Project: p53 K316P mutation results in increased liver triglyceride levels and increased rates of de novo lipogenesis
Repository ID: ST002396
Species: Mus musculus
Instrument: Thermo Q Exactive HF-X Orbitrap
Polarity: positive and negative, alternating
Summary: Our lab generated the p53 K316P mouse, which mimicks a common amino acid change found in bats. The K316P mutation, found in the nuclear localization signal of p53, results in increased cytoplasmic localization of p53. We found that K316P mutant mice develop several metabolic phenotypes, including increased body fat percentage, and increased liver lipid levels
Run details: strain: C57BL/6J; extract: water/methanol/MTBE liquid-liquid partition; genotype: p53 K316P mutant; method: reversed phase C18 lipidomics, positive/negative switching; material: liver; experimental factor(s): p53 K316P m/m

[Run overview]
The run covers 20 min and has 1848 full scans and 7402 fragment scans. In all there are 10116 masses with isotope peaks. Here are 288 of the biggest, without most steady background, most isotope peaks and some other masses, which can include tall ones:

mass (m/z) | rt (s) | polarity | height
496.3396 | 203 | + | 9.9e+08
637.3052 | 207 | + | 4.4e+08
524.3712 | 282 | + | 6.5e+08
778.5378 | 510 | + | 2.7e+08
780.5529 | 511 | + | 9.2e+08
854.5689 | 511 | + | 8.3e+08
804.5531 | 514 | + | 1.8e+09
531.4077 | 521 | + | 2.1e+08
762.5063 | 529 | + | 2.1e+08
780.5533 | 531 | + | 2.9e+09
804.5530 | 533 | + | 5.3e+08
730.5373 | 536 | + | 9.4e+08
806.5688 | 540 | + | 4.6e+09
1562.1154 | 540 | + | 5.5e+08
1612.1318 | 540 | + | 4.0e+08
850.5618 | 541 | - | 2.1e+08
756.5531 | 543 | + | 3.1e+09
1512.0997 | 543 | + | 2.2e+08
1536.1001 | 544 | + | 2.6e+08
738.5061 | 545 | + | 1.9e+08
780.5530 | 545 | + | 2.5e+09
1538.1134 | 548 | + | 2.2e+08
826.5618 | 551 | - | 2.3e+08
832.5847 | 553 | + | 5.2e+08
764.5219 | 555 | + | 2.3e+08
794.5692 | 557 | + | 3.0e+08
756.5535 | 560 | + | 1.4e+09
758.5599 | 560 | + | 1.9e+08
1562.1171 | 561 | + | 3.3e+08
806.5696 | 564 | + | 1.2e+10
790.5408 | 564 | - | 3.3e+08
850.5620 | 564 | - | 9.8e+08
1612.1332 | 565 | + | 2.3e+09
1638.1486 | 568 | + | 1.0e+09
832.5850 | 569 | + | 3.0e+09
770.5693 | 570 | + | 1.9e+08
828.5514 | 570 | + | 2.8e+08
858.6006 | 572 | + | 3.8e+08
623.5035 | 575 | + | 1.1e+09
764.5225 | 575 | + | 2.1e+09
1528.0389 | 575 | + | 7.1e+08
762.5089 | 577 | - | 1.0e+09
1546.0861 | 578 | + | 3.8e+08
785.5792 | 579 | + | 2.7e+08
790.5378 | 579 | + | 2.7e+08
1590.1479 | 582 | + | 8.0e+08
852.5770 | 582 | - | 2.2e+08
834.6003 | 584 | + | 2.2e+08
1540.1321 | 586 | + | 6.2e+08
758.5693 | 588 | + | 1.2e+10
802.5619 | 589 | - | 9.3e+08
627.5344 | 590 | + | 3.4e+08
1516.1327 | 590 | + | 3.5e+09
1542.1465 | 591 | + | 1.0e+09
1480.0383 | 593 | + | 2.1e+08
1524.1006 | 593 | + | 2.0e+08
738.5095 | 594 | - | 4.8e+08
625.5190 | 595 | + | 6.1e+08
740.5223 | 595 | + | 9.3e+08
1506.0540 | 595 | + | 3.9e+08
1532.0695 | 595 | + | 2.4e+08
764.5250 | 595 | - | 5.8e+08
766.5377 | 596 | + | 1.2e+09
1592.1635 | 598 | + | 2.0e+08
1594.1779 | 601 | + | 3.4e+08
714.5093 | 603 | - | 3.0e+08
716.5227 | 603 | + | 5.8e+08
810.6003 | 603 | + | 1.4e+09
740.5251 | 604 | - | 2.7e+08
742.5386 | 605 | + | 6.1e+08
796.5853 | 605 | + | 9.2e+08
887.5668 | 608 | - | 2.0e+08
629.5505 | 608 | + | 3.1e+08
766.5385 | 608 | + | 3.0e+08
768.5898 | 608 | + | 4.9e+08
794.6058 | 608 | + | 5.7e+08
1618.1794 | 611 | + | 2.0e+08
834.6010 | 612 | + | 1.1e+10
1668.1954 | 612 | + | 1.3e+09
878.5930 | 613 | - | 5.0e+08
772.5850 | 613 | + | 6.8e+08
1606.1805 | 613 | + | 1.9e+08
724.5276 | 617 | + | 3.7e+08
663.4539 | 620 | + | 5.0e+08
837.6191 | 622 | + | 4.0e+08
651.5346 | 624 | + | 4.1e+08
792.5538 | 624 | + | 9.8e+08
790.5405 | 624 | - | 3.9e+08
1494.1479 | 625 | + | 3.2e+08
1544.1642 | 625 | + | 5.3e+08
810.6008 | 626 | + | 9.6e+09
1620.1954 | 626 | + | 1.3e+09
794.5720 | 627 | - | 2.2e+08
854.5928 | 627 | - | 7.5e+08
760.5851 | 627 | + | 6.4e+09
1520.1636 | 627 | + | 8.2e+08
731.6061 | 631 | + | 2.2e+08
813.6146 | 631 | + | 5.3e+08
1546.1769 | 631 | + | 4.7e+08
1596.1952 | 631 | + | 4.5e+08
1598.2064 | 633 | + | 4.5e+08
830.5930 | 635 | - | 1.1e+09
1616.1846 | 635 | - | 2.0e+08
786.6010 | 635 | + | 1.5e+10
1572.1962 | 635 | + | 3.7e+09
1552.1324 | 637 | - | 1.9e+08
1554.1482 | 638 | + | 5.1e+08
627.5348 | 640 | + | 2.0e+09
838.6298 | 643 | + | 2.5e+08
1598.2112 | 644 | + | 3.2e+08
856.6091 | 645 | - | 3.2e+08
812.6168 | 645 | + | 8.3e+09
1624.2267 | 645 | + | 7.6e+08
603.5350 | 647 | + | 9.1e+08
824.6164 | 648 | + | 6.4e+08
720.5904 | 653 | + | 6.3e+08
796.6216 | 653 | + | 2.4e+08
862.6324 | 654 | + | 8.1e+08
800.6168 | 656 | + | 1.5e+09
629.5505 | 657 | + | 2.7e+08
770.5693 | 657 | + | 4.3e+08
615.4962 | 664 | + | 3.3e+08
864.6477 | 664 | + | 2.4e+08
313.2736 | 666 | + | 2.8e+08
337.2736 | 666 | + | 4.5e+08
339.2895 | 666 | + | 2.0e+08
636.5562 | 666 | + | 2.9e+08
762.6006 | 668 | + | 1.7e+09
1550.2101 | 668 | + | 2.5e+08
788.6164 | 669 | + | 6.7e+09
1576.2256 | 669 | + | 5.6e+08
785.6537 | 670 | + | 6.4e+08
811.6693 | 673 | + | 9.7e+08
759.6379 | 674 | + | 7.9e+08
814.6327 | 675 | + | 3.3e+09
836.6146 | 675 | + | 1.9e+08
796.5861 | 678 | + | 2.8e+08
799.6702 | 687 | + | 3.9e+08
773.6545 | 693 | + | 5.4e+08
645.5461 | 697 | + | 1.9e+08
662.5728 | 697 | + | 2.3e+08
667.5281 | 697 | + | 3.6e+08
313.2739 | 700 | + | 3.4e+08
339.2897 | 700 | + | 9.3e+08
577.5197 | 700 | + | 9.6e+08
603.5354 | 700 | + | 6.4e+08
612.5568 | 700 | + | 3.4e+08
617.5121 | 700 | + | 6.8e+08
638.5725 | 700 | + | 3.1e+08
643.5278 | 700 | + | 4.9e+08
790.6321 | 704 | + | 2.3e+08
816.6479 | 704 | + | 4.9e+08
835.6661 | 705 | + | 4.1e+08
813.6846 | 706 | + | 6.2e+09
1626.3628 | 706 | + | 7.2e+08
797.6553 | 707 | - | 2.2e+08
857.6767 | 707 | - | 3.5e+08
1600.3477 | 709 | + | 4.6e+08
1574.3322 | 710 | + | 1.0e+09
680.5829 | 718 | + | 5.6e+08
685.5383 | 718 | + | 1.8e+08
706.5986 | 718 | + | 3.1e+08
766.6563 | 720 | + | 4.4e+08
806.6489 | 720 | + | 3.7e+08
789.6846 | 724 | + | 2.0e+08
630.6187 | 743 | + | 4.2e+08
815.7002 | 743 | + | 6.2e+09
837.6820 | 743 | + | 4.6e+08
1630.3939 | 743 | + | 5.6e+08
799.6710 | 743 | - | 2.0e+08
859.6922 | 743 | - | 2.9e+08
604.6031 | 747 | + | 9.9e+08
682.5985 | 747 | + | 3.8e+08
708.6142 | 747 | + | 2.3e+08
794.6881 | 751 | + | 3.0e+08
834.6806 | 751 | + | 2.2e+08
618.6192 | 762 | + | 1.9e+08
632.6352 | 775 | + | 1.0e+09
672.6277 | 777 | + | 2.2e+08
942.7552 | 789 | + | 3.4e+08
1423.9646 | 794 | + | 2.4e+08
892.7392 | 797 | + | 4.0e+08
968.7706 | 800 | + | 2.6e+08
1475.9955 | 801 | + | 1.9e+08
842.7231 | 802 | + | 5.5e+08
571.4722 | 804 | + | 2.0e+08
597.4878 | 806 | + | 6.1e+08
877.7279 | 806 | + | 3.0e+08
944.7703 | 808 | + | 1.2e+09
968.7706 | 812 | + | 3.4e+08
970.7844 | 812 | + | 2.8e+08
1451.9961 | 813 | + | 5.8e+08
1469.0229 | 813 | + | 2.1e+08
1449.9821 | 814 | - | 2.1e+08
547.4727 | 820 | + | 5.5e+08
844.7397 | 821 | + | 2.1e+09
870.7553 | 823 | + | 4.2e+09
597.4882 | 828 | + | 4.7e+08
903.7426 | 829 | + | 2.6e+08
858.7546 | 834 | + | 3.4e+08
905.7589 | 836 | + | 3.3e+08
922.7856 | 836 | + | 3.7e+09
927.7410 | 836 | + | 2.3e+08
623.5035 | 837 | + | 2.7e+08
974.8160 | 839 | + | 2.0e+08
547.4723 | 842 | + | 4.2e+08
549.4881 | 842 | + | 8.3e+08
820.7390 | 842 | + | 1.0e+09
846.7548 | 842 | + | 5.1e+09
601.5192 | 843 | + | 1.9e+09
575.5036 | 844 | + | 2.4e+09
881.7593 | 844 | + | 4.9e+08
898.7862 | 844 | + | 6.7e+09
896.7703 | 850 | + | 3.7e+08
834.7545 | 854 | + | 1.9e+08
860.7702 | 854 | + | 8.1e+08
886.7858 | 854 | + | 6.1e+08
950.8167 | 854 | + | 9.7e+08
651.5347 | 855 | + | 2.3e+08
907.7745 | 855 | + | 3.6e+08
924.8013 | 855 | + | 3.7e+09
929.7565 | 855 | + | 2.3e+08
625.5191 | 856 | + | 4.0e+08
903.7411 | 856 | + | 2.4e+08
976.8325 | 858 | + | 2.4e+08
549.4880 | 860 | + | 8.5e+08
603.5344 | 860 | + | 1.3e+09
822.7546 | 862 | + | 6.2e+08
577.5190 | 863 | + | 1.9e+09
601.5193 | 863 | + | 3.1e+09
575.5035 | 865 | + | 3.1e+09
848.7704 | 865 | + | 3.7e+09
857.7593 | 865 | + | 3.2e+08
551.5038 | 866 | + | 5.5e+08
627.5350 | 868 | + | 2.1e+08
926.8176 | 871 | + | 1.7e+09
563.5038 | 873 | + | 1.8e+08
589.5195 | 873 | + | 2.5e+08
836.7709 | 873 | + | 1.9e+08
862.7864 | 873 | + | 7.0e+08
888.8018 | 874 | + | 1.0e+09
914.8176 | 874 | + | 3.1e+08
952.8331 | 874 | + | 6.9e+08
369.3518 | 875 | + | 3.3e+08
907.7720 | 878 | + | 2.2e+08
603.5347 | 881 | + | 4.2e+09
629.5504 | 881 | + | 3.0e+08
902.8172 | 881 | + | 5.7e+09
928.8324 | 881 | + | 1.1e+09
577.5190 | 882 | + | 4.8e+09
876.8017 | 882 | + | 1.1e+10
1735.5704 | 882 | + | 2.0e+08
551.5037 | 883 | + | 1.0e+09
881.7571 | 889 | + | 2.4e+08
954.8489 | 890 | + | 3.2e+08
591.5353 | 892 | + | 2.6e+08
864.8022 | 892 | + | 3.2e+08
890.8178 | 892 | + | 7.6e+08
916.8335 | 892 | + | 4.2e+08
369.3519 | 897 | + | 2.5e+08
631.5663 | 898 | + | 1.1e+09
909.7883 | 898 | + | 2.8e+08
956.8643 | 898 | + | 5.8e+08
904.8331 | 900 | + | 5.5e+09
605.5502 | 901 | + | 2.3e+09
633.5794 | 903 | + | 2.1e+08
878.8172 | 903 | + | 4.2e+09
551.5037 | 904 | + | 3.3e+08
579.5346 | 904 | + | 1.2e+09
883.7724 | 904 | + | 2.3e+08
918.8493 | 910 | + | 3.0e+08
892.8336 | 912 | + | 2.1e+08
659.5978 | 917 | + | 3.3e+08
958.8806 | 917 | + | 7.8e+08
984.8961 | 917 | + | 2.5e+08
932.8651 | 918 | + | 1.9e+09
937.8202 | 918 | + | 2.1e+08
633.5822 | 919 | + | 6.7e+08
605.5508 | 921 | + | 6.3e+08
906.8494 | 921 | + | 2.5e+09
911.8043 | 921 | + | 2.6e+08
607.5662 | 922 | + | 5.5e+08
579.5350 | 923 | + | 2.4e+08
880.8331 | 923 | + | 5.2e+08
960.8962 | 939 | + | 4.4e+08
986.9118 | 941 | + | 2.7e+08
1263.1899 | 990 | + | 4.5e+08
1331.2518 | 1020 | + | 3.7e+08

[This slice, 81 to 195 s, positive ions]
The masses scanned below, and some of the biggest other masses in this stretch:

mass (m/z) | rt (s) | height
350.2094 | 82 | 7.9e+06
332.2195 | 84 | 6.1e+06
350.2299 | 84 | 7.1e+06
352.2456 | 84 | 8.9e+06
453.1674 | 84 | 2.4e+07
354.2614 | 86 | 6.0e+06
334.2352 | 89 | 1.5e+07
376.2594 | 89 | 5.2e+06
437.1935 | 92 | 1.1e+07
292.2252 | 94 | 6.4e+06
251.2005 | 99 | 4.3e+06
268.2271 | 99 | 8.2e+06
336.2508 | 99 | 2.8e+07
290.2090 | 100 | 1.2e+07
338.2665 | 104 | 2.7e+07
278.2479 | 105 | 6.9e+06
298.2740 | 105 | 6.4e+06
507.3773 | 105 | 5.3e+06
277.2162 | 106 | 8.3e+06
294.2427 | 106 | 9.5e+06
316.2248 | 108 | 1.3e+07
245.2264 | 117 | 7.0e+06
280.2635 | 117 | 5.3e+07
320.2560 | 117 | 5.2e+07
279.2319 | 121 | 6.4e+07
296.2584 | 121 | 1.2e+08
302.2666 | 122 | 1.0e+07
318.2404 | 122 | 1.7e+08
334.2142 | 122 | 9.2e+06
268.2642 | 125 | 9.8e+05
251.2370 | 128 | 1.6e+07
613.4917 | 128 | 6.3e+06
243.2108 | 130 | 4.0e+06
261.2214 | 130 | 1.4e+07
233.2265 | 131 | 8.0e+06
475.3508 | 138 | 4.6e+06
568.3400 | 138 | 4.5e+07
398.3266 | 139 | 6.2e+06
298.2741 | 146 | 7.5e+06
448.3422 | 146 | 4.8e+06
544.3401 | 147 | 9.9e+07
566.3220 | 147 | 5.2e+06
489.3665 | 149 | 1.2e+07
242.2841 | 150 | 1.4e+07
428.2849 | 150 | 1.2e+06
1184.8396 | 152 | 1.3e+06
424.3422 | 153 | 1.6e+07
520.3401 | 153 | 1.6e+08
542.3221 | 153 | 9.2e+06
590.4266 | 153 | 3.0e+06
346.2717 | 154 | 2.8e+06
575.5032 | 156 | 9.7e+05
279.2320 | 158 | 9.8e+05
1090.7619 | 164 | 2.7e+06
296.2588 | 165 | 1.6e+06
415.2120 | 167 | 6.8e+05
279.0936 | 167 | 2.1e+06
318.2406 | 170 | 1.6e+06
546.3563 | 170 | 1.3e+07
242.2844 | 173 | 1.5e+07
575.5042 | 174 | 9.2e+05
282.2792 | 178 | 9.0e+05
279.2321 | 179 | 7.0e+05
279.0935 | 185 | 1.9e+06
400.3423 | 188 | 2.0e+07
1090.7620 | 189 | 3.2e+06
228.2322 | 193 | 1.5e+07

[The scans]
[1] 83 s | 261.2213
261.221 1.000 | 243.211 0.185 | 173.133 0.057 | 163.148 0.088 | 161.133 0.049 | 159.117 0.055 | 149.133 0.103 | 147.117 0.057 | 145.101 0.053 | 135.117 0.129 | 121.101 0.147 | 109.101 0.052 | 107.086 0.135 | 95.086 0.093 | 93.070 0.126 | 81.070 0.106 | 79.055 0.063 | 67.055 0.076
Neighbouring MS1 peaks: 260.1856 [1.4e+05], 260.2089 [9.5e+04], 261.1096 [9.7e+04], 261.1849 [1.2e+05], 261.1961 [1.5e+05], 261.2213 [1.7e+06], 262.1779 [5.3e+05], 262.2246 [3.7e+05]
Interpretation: Ion formula C18H29O+; adduct and structure open.
Assigned peaks:
  261.221: precursor
  243.211: C18H27+
  173.133: C13H17+
  163.148: C12H19+
  161.133: C12H17+
  159.117: C12H15+
  149.133: C11H17+
  147.117: C11H15+
  145.101: C11H13+
  135.117: C10H15+
  121.101: C9H13+
  109.101: C8H13+
  107.086: C8H11+
  95.086: C7H11+
  93.070: C7H9+
  81.070: C6H9+
  79.055: C6H7+
  67.055: C5H7+

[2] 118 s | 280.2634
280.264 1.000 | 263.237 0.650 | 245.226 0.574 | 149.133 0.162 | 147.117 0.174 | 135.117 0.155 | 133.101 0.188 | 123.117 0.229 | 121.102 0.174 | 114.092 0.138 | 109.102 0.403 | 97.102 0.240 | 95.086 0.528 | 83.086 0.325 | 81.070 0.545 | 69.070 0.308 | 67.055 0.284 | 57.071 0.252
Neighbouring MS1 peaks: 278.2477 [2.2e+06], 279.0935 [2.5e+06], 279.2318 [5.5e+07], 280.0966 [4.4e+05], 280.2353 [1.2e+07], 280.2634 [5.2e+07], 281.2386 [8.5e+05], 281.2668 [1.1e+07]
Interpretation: Ion formula C18H34NO+; adduct and structure open. Class: Fatty Acyls.
Assigned peaks:
  280.264: precursor
  263.237: C18H31O+
  149.133: C11H17+
  147.117: C11H15+
  135.117: C10H15+
  133.101: C10H13+
  123.117: C9H15+
  121.102: C9H13+
  114.092: C6H12NO+
  109.102: C8H13+
  97.102: C7H13+
  95.086: C7H11+
  83.086: C6H11+
  81.070: C6H9+
  69.070: C5H9+
  67.055: C5H7+
  57.071: C4H9+

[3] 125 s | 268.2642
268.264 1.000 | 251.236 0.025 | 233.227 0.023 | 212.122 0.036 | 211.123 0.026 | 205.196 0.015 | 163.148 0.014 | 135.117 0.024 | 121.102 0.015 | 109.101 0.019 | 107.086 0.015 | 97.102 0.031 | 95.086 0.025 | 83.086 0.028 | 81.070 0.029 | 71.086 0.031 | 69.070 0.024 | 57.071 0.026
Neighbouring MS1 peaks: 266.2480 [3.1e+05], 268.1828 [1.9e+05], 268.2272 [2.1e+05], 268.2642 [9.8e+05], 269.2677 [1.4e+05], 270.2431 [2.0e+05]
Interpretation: Ion formula C17H34NO+; adduct and structure open.
Assigned peaks:
  268.264: precursor
  233.227: C17H29+
  205.196: C15H25+
  135.117: C10H15+
  121.102: C9H13+
  109.101: C8H13+
  107.086: C8H11+
  97.102: C7H13+
  95.086: C7H11+
  83.086: C6H11+
  81.070: C6H9+
  71.086: C5H11+
  69.070: C5H9+
  57.071: C4H9+

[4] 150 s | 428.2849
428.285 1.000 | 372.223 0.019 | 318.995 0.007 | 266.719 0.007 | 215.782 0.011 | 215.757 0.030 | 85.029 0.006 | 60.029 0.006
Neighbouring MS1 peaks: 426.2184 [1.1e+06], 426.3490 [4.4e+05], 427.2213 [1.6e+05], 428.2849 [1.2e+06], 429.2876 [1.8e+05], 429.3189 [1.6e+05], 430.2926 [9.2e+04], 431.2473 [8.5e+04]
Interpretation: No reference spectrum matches. Formula: undetermined. Mass differences fit C4H8 to 372.223. Low-mass fragments fit 85.029 C4H5O2+.

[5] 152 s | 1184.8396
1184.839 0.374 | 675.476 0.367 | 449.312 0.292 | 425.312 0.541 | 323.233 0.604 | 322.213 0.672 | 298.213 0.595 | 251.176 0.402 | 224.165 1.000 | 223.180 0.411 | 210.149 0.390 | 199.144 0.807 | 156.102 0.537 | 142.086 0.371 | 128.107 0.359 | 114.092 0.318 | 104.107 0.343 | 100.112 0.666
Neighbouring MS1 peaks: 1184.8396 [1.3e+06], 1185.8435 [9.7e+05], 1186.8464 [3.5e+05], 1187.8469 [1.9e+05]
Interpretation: [M+H]+ of C62H109N11O11; a weak lead is CC=CCC(C)C=C1C(=O)NC(CC)C(=O)N(C)CC(=O)N(C)C(CC(C)C)C(=O)NC(C(C)C)C(=O)N(C)C(CC(C)C)C(=O)NC(C)C(=O)NC(C)C(=O)N(C)C(CC(C)C)C(=O)N(C)C(CC(C)C)C(=O)N(C)C(C(C)C)C(=O)N1C or something close to it.
Possible structures (probability):
  CC=CCC(C)C=C1C(=O)NC(CC)C(=O)N(C)CC(=O)N(C)C(CC(C)C)C(=O)NC(C(C)C)C(=O)N(C)C(CC(C)C)C(=O)NC(C)C(=O)NC(C)C(=O)N(C)C(CC(C)C)C(=O)N(C)C(CC(C)C)C(=O)N(C)C(C(C)C)C(=O)N1C as [M+H]+: 0.21
  CC=CCC(C)C1CC(C)C2C(=O)N(C)C1C(=O)NC(CC)C(=O)N(C)CC(=O)N(C)C(CC(C)C)C(=O)NC(C(C)C)C(=O)N(C)C(CC(C)C)C(=O)NC(C)C(=O)NC(C)C(=O)N(C)C(CC(C)C)C(=O)N(C)C(CC(C)C)C(=O)N2C as [M+H]+: 0.05
  Isocyclosporin A, CC=CCC(C)C1OC(=O)C(C(C)C)N(C)C(=O)C(CC(C)C)N(C)C(=O)C(CC(C)C)N(C)C(=O)C(C)NC(=O)C(C)NC(=O)C(CC(C)C)N(C)C(=O)C(C(C)C)NC(=O)C(CC(C)C)N(C)C(=O)CN(C)C(=O)C(CC)NC(=O)C1NC as [M+H-H2O]+: 0.03
  not listed: 0.71
Assigned peaks:
  1184.839: precursor
  323.233: C18H31N2O3+
  322.213: C17H28N3O3+
  298.213: C15H28N3O3+
  251.176: C14H23N2O2+
  224.165: C13H22NO2+
  223.180: C11H21N5+•
  210.149: C12H20NO2+
  199.144: C10H19N2O2+
  156.102: C8H14NO2+
  142.086: C7H12NO2+
  128.107: C7H14NO+
  114.092: C6H12NO+
  104.107: C5H14NO+
  100.112: C6H14N+

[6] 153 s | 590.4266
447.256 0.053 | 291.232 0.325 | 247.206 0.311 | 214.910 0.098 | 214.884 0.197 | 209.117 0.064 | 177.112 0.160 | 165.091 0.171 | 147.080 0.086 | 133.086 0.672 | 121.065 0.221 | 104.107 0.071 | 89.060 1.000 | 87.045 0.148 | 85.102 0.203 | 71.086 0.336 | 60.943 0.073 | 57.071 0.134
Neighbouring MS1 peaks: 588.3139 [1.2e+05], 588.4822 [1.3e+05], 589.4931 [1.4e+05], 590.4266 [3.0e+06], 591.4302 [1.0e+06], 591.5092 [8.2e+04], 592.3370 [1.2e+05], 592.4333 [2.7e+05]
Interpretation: [M+NH4]+ of C31H56O9; a weak lead is CCCCCCCCCc1ccc(OCCOCCOCCOCCOCCOCCOCCOCCO)cc1 or something close to it. Class: Phenol ethers.
Possible structures for C31H56O9 [M+NH4]+ (probability):
  CCCCCCCCCc1ccc(OCCOCCOCCOCCOCCOCCOCCOCCO)cc1: 0.42
  CCCCCCC(C)(C)c1ccc(OCCOCCOCCOCCOCCOCCOCCOCCO)cc1: 0.07
  CCC(C)CCC(CC)c1ccc(OCCOCCOCCOCCOCCOCCOCCOCCO)cc1: 0.03
  not listed: 0.48
Assigned peaks:
  247.206: C17H27O+
  209.117: C12H17O3+
  165.091: C10H13O2+
  147.080: C10H11O+
  121.065: C8H9O+
  87.045: C4H7O2+
  85.102: C6H13+
  71.086: C5H11+
  57.071: C4H9+

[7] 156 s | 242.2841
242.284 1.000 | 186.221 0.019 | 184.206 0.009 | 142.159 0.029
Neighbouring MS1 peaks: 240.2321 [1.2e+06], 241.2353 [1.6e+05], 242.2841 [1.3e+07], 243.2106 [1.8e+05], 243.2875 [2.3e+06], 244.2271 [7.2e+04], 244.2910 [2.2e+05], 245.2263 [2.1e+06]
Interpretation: [M]+ of C16H36N, probably Tetrabutylammonium, CCCC[N+](CCCC)(CCCC)CCCC. Class: Organonitrogen compounds.
Possible structures for C16H36N [M]+ (probability):
  Tetrabutylammonium, CCCC[N+](CCCC)(CCCC)CCCC: 0.87
  not listed: 0.13
Assigned peaks:
  242.284: precursor
  186.221: C12H28N+
  184.206: C12H26N+
  142.159: C9H20N+

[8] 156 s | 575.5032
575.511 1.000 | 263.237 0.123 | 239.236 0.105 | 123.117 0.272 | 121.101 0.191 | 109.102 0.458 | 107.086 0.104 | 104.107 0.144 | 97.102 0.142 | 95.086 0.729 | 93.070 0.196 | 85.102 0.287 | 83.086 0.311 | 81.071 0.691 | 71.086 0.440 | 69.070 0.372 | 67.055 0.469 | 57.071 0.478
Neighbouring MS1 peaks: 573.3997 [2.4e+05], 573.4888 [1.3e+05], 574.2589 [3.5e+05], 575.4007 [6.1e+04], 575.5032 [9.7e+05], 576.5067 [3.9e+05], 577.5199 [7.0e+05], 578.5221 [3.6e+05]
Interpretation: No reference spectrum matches. Formula: undetermined. Low-mass fragments fit 123.117 C9H15+, 121.101 C9H13+, 109.102 C8H13+, 107.086 C8H11+, 104.107 C5H14NO+, 97.102 C7H13+, 95.086 C7H11+, 93.070 C7H9+, 85.102 C6H13+, 83.086 C6H11+, 81.071 C6H9+, 71.086 C5H11+, 69.070 C5H9+, 67.055 C5H7+, 57.071 C4H9+. Often a marker: 104.107 (choline); isomers are possible.

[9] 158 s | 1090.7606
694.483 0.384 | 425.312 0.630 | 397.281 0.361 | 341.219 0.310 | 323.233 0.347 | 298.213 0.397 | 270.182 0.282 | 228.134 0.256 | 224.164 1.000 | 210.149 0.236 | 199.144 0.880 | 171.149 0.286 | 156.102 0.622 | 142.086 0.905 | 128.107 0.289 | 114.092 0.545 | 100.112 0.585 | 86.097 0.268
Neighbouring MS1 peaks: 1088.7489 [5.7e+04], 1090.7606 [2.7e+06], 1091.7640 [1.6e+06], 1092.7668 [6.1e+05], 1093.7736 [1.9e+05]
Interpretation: Likely formula C55H99N11O11 ([M+H]+, ion C55H100N11O11+).
Possible structures for C55H99N11O11 [M+H]+ (probability):
  CCC1NC(=O)CN(C)C(=O)C(C(C)C)N(C)C(=O)C(CC(C)C)N(C)C(=O)C(CC(C)C)N(C)C(=O)C(C)NC(=O)C(C)NC(=O)C(CC(C)C)N(C)C(=O)C(C(C)C)NC(=O)C(CC(C)C)N(C)C(=O)CN(C)C1=O: 0.17
  not listed: 0.83
Assigned peaks:
  323.233: C18H31N2O3+
  298.213: C15H28N3O3+
  270.182: C13H24N3O3+
  224.164: C11H20N4O+•
  210.149: C12H20NO2+
  199.144: C10H19N2O2+
  171.149: C9H19N2O+
  156.102: C8H14NO2+
  142.086: C7H12NO2+
  128.107: C7H14NO+
  114.092: C6H12NO+
  100.112: C6H14N+
  86.097: C5H12N+

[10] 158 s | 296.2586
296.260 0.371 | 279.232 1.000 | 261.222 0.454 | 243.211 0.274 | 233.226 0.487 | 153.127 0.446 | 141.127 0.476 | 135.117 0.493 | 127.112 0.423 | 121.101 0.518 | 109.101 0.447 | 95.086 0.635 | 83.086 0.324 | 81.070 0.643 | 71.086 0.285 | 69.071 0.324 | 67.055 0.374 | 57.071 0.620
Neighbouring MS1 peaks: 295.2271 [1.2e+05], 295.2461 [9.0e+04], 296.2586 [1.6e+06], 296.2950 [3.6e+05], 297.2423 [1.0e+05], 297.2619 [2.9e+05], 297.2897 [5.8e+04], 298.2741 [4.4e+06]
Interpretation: Ion formula C18H34NO2+; adduct and structure open.
Assigned peaks:
  296.260: precursor
  261.222: C18H29O+
  243.211: C18H27+
  153.127: C10H17O+
  141.127: C9H17O+
  135.117: C10H15+
  127.112: C8H15O+
  121.101: C9H13+
  109.101: C8H13+
  95.086: C7H11+
  83.086: C6H11+
  81.070: C6H9+
  71.086: C5H11+
  69.071: C5H9+
  67.055: C5H7+
  57.071: C4H9+

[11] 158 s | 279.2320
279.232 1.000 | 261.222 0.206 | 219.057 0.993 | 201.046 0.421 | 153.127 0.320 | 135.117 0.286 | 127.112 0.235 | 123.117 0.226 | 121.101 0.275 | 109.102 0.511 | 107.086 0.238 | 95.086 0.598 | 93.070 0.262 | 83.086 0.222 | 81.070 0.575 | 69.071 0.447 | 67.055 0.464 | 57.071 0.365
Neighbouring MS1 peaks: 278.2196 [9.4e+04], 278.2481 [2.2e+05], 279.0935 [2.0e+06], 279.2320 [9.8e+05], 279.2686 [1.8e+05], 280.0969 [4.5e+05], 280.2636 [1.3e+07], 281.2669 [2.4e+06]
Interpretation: Ion formula C18H31O2+; adduct and structure open. The spectrum may be mixed.
Assigned peaks:
  279.232: precursor
  261.222: C18H29O+
  153.127: C10H17O+
  135.117: C10H15+
  127.112: C8H15O+
  123.117: C9H15+
  121.101: C9H13+
  109.102: C8H13+
  107.086: C8H11+
  95.086: C7H11+
  93.070: C7H9+
  83.086: C6H11+
  81.070: C6H9+
  69.071: C5H9+
  67.055: C5H7+
  57.071: C4H9+

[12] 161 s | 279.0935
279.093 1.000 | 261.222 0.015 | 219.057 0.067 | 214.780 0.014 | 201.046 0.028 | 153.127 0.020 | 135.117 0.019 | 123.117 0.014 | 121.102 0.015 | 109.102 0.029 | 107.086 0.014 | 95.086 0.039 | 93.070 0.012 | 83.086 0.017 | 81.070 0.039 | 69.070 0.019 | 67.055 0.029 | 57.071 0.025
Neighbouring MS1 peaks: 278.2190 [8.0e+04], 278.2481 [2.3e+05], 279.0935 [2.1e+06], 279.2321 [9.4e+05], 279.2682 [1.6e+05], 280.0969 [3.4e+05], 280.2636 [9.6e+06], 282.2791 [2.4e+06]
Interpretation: Ion formula C18H16OP+; adduct and structure open.

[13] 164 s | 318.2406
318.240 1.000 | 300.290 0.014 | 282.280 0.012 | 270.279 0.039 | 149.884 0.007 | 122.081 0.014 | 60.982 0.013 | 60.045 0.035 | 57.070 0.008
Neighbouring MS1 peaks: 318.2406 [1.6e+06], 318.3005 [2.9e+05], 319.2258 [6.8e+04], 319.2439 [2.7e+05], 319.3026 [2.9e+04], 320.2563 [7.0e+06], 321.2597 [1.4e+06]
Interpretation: Ion formula C18H33NNaO2+; adduct and structure open. This ion alone may not settle the call.

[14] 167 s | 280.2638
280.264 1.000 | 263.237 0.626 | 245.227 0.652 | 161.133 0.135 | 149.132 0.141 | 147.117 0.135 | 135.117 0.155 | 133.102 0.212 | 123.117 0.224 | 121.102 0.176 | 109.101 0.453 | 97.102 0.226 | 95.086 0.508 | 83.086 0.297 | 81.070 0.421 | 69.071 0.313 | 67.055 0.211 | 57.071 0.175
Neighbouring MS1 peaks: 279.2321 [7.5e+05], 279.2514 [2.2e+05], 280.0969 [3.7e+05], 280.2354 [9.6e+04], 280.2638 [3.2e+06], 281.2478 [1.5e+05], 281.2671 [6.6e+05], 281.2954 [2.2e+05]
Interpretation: Likely formula C18H33NO ([M+H]+, ion C18H34NO+).
Assigned peaks:
  280.264: precursor
  245.227: C18H29+
  149.132: C11H17+
  147.117: C11H15+
  135.117: C10H15+
  133.102: C10H13+
  123.117: C9H15+
  121.102: C9H13+
  109.101: C8H13+
  97.102: C7H13+
  95.086: C7H11+
  83.086: C6H11+
  81.070: C6H9+
  69.071: C5H9+
  67.055: C5H7+
  57.071: C4H9+

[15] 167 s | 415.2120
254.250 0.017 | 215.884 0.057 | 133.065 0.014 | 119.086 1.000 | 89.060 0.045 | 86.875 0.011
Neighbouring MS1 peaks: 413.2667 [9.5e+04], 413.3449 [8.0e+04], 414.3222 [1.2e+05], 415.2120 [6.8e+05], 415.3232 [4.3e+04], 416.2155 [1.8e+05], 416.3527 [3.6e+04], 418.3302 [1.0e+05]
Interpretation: Best ion formula, uncertain: C24H31O6+.
Possible structures for C24H30O6 [M+H]+ (probability):
  Dimethyldibenzylidene sorbitol, Cc1ccc(C2OC3COC(c4ccc(C)c(C)c4)OC3C(C(O)CO)O2)cc1C: 0.13
  CCc1ccc(C2OC3COC(c4ccc(CC)cc4)OC3C(C(O)CO)O2)cc1: 0.06
  not listed: 0.81
Assigned peaks:
  119.086: C9H11+

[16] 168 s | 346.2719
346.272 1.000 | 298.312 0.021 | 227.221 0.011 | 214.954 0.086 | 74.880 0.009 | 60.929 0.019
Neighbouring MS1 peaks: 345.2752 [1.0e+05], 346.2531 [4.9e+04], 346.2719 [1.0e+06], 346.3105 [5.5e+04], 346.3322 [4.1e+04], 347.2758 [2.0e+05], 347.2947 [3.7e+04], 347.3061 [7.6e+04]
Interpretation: Ion formula C20H37NNaO2+; adduct and structure open. This ion alone may not settle the call.

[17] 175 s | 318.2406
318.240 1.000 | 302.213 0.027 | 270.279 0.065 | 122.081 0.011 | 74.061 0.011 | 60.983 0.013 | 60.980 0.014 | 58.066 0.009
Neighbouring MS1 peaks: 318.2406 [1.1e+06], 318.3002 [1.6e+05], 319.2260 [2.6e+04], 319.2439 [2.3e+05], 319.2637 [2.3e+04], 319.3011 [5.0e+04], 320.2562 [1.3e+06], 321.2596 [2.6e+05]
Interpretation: Ion formula C18H33NNaO2+; adduct and structure open. This ion alone may not settle the call.

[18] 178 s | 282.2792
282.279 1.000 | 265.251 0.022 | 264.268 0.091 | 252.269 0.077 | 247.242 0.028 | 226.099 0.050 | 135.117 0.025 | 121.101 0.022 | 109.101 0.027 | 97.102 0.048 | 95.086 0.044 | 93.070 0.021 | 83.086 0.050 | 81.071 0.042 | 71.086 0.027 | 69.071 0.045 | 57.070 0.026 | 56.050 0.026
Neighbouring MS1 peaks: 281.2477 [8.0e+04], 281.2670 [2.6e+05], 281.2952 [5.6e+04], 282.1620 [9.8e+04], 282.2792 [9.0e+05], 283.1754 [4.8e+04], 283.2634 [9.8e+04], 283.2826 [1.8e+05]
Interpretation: Ion formula C18H36NO+; adduct and structure open.
Assigned peaks:
  282.279: precursor
  252.269: C17H34N+
  135.117: C10H15+
  121.101: C9H13+
  109.101: C8H13+
  97.102: C7H13+
  95.086: C7H11+
  93.070: C7H9+
  83.086: C6H11+
  81.071: C6H9+
  71.086: C5H11+
  69.071: C5H9+
  57.070: C4H9+
  56.050: C3H6N+

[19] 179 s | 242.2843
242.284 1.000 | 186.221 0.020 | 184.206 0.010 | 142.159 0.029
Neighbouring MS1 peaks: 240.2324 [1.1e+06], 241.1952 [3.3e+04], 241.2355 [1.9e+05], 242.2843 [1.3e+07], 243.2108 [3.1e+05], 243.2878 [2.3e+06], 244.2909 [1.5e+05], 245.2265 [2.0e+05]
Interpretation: [M]+ of C16H36N, probably Tetrabutylammonium, CCCC[N+](CCCC)(CCCC)CCCC. Class: Organonitrogen compounds.
Possible structures for C16H36N [M]+ (probability):
  Tetrabutylammonium, CCCC[N+](CCCC)(CCCC)CCCC: 0.87
  not listed: 0.13
Assigned peaks:
  242.284: precursor
  186.221: C12H28N+
  184.206: C12H26N+
  142.159: C9H20N+

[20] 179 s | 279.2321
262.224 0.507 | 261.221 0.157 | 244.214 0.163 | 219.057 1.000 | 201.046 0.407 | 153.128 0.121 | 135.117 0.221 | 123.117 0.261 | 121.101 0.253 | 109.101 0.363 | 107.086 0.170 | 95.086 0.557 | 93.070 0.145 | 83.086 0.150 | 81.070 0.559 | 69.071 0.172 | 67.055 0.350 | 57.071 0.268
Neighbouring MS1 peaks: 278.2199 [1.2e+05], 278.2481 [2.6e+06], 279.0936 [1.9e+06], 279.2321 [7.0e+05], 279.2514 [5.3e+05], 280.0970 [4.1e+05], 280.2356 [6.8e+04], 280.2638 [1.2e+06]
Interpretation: Ion formula C18H31O2+; adduct and structure open. The spectrum may be mixed.
Assigned peaks:
  153.128: C10H17O+
  135.117: C10H15+
  123.117: C9H15+
  121.101: C9H13+
  109.101: C8H13+
  107.086: C8H11+
  95.086: C7H11+
  93.070: C7H9+
  83.086: C6H11+
  81.070: C6H9+
  69.071: C5H9+
  67.055: C5H7+
  57.071: C4H9+

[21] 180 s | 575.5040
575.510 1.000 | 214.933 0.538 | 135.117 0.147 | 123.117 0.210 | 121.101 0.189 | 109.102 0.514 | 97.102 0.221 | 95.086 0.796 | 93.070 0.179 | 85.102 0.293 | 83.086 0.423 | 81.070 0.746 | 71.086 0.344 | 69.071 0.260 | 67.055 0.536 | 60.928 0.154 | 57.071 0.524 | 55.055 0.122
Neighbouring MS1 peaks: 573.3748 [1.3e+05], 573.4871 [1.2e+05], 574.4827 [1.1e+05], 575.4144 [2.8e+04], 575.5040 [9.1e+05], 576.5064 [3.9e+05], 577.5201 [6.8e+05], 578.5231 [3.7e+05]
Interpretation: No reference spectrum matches. Formula: undetermined. Low-mass fragments fit 135.117 C10H15+, 123.117 C9H15+, 121.101 C9H13+, 109.102 C8H13+, 97.102 C7H13+, 95.086 C7H11+, 93.070 C7H9+, 85.102 C6H13+, 83.086 C6H11+, 81.070 C6H9+, 71.086 C5H11+, 69.071 C5H9+, 67.055 C5H7+, 57.071 C4H9+, 55.055 C4H7+.

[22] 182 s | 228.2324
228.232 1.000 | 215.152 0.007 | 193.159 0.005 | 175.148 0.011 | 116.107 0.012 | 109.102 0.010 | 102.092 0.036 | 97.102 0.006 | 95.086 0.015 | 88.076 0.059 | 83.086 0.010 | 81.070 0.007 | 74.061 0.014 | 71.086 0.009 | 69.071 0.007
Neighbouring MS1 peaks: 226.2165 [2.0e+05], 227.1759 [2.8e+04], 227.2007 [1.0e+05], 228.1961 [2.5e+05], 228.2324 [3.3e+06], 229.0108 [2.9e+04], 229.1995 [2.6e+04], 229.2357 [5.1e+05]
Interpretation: Likely Tetradecanamide, CCCCCCCCCCCCCC(N)=O or a close isomer (C14H29NO, [M+H]+). Class: Fatty Acyls.
Assigned peaks:
  228.232: precursor
  116.107: C6H14NO+
  109.102: C8H13+
  102.092: C5H12NO+
  97.102: C7H13+
  95.086: C7H11+
  88.076: C4H10NO+
  83.086: C6H11+
  81.070: C6H9+
  74.061: C3H8NO+
  71.086: C5H11+
  69.071: C5H9+

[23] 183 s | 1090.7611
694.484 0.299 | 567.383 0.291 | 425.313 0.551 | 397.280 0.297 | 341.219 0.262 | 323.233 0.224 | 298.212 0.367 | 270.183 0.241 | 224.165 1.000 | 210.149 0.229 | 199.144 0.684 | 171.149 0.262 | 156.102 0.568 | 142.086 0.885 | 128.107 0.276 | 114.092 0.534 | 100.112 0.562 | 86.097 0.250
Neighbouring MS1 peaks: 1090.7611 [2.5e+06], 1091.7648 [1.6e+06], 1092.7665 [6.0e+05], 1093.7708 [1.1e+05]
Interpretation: Likely formula C55H99N11O11 ([M+H]+, ion C55H100N11O11+).
Possible structures for C55H99N11O11 [M+H]+ (probability):
  CCC1NC(=O)CN(C)C(=O)C(C(C)C)N(C)C(=O)C(CC(C)C)N(C)C(=O)C(CC(C)C)N(C)C(=O)C(C)NC(=O)C(C)NC(=O)C(CC(C)C)N(C)C(=O)C(C(C)C)NC(=O)C(CC(C)C)N(C)C(=O)CN(C)C1=O: 0.17
  not listed: 0.83
Assigned peaks:
  270.183: C13H24N3O3+
  224.165: C13H22NO2+
  199.144: C10H19N2O2+
  171.149: C9H19N2O+
  156.102: C8H14NO2+
  142.086: C7H12NO2+
  128.107: C7H14NO+
  114.092: C6H12NO+
  100.112: C6H14N+
  86.097: C5H12N+

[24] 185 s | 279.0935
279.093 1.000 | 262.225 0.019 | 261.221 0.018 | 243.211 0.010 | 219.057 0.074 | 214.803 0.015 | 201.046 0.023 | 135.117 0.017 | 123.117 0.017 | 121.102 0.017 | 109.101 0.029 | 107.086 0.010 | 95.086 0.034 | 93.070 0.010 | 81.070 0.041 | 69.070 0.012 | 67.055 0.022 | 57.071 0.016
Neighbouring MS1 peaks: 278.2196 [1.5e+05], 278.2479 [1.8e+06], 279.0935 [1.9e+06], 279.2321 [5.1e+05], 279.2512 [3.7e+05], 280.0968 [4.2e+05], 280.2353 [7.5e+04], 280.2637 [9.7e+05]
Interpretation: Ion formula C18H16OP+; adduct and structure open.

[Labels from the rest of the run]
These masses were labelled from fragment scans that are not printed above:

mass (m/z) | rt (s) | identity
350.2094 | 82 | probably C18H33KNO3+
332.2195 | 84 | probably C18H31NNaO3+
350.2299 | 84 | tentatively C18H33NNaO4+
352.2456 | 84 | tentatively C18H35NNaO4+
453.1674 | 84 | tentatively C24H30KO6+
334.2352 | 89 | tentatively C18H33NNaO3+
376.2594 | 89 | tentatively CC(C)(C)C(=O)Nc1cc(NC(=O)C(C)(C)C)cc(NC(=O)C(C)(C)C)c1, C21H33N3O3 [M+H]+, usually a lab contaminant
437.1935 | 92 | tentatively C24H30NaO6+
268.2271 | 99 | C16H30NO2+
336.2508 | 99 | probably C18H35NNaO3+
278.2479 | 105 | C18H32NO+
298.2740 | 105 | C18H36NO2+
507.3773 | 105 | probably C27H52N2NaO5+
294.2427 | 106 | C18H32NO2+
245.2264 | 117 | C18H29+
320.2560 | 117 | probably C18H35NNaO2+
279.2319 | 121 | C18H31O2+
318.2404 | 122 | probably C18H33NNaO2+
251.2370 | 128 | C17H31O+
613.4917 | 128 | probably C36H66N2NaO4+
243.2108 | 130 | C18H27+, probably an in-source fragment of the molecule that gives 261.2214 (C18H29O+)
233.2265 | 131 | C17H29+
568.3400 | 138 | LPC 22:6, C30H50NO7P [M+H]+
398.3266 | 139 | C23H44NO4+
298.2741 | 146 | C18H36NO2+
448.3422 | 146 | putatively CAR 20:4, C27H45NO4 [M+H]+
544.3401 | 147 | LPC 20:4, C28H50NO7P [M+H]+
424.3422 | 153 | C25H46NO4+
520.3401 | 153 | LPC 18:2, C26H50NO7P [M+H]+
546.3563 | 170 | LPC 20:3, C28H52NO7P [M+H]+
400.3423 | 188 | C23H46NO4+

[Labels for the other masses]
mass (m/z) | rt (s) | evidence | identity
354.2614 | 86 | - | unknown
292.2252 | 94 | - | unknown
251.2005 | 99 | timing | probably [M+H-NH3]+ of the molecule that gives 268.2271 (C16H29NO2)
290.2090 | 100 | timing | probably [M+Na]+ of the molecule that gives 268.2271 (C16H29NO2)
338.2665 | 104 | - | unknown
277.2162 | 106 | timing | probably [M+H-NH3]+ of the molecule that gives 294.2427 (C18H31NO2)
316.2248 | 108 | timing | probably [M+Na]+ of the molecule that gives 294.2427 (C18H31NO2)
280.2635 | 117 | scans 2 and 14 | probably C18H33NO [M+H]+
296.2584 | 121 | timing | probably [M+H]+ of the molecule that gives 318.2404 (C18H33NO2)
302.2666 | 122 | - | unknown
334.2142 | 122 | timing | probably [M+K]+ of the molecule that gives 318.2404 (C18H33NO2)
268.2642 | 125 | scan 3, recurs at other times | C17H34NO+ (perhaps background, or a peak's tail)
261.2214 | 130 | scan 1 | C18H29O+
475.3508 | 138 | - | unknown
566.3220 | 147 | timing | probably [M+Na]+ of the molecule that gives 544.3401 (LPC 20:4)
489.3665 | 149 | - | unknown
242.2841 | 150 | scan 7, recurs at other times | likely Tetrabutylammonium, C16H36N [M]+, usually a lab contaminant (perhaps background, or a peak's tail)
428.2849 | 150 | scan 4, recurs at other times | unknown (perhaps background, or a peak's tail)
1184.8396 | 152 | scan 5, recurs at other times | tentatively CC=CCC(C)C=C1C(=O)NC(CC)C(=O)N(C)CC(=O)N(C)C(CC(C)C)C(=O)NC(C(C)C)C(=O)N(C)C(CC(C)C)C(=O)NC(C)C(=O)NC(C)C(=O)N(C)C(CC(C)C)C(=O)N(C)C(CC(C)C)C(=O)N(C)C(C(C)C)C(=O)N1C or an isomer, C62H109N11O11 [M+H]+ (perhaps background, or a peak's tail)
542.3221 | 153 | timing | probably [M+Na]+ of the molecule that gives 520.3401 (LPC 18:2)
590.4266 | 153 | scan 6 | tentatively CCCCCCCCCc1ccc(OCCOCCOCCOCCOCCOCCOCCOCCO)cc1 or an isomer, C31H56O9 [M+NH4]+, usually a lab contaminant
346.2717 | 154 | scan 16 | probably C20H37NNaO2+
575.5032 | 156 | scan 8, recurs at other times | unknown (perhaps background, or a peak's tail)
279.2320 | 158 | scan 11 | C18H31O2+ (the spectrum may be mixed)
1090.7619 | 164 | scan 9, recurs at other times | probably C55H99N11O11 [M+H]+ (perhaps background, or a peak's tail)
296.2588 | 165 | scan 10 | C18H34NO2+
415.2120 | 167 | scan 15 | tentatively C24H31O6+
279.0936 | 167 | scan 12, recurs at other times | probably C18H16OP+ (perhaps background, or a peak's tail)
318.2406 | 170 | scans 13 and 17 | probably C18H33NNaO2+
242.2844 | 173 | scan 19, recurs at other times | likely Tetrabutylammonium, C16H36N [M]+, usually a lab contaminant (perhaps background, or a peak's tail)
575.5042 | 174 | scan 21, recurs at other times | unknown (perhaps background, or a peak's tail)
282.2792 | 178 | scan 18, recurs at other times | C18H36NO+ (perhaps background, or a peak's tail)
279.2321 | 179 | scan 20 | C18H31O2+ (the spectrum may be mixed)
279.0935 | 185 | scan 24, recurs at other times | probably C18H16OP+ (perhaps background, or a peak's tail)
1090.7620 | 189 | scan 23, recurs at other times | probably C55H99N11O11 [M+H]+ (perhaps background, or a peak's tail)
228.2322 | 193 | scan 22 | likely Tetradecanamide or an isomer, C14H29NO [M+H]+, usually a lab contaminant

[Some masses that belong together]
- At 99 s, 3 masses probably come from one molecule, C16H29NO2: 268.2271 [M+H]+, 290.2090 [M+Na]+ and 251.2005 [M+H-NH3]+.
- At 106 s, 3 masses probably come from one molecule, C18H31NO2: 294.2427 [M+H]+, 316.2248 [M+Na]+ and 277.2162 [M+H-NH3]+.
- At 122 s, 3 masses probably come from one molecule, C18H33NO2: 318.2404 [M+Na]+, 296.2584 [M+H]+ and 334.2142 [M+K]+.
- At 147 s, 2 masses probably come from one molecule, LPC 20:4 (C28H50NO7P): 544.3401 [M+H]+ and 566.3220 [M+Na]+.
- At 153 s, 2 masses probably come from one molecule, LPC 18:2 (C26H50NO7P): 520.3401 [M+H]+ and 542.3221 [M+Na]+.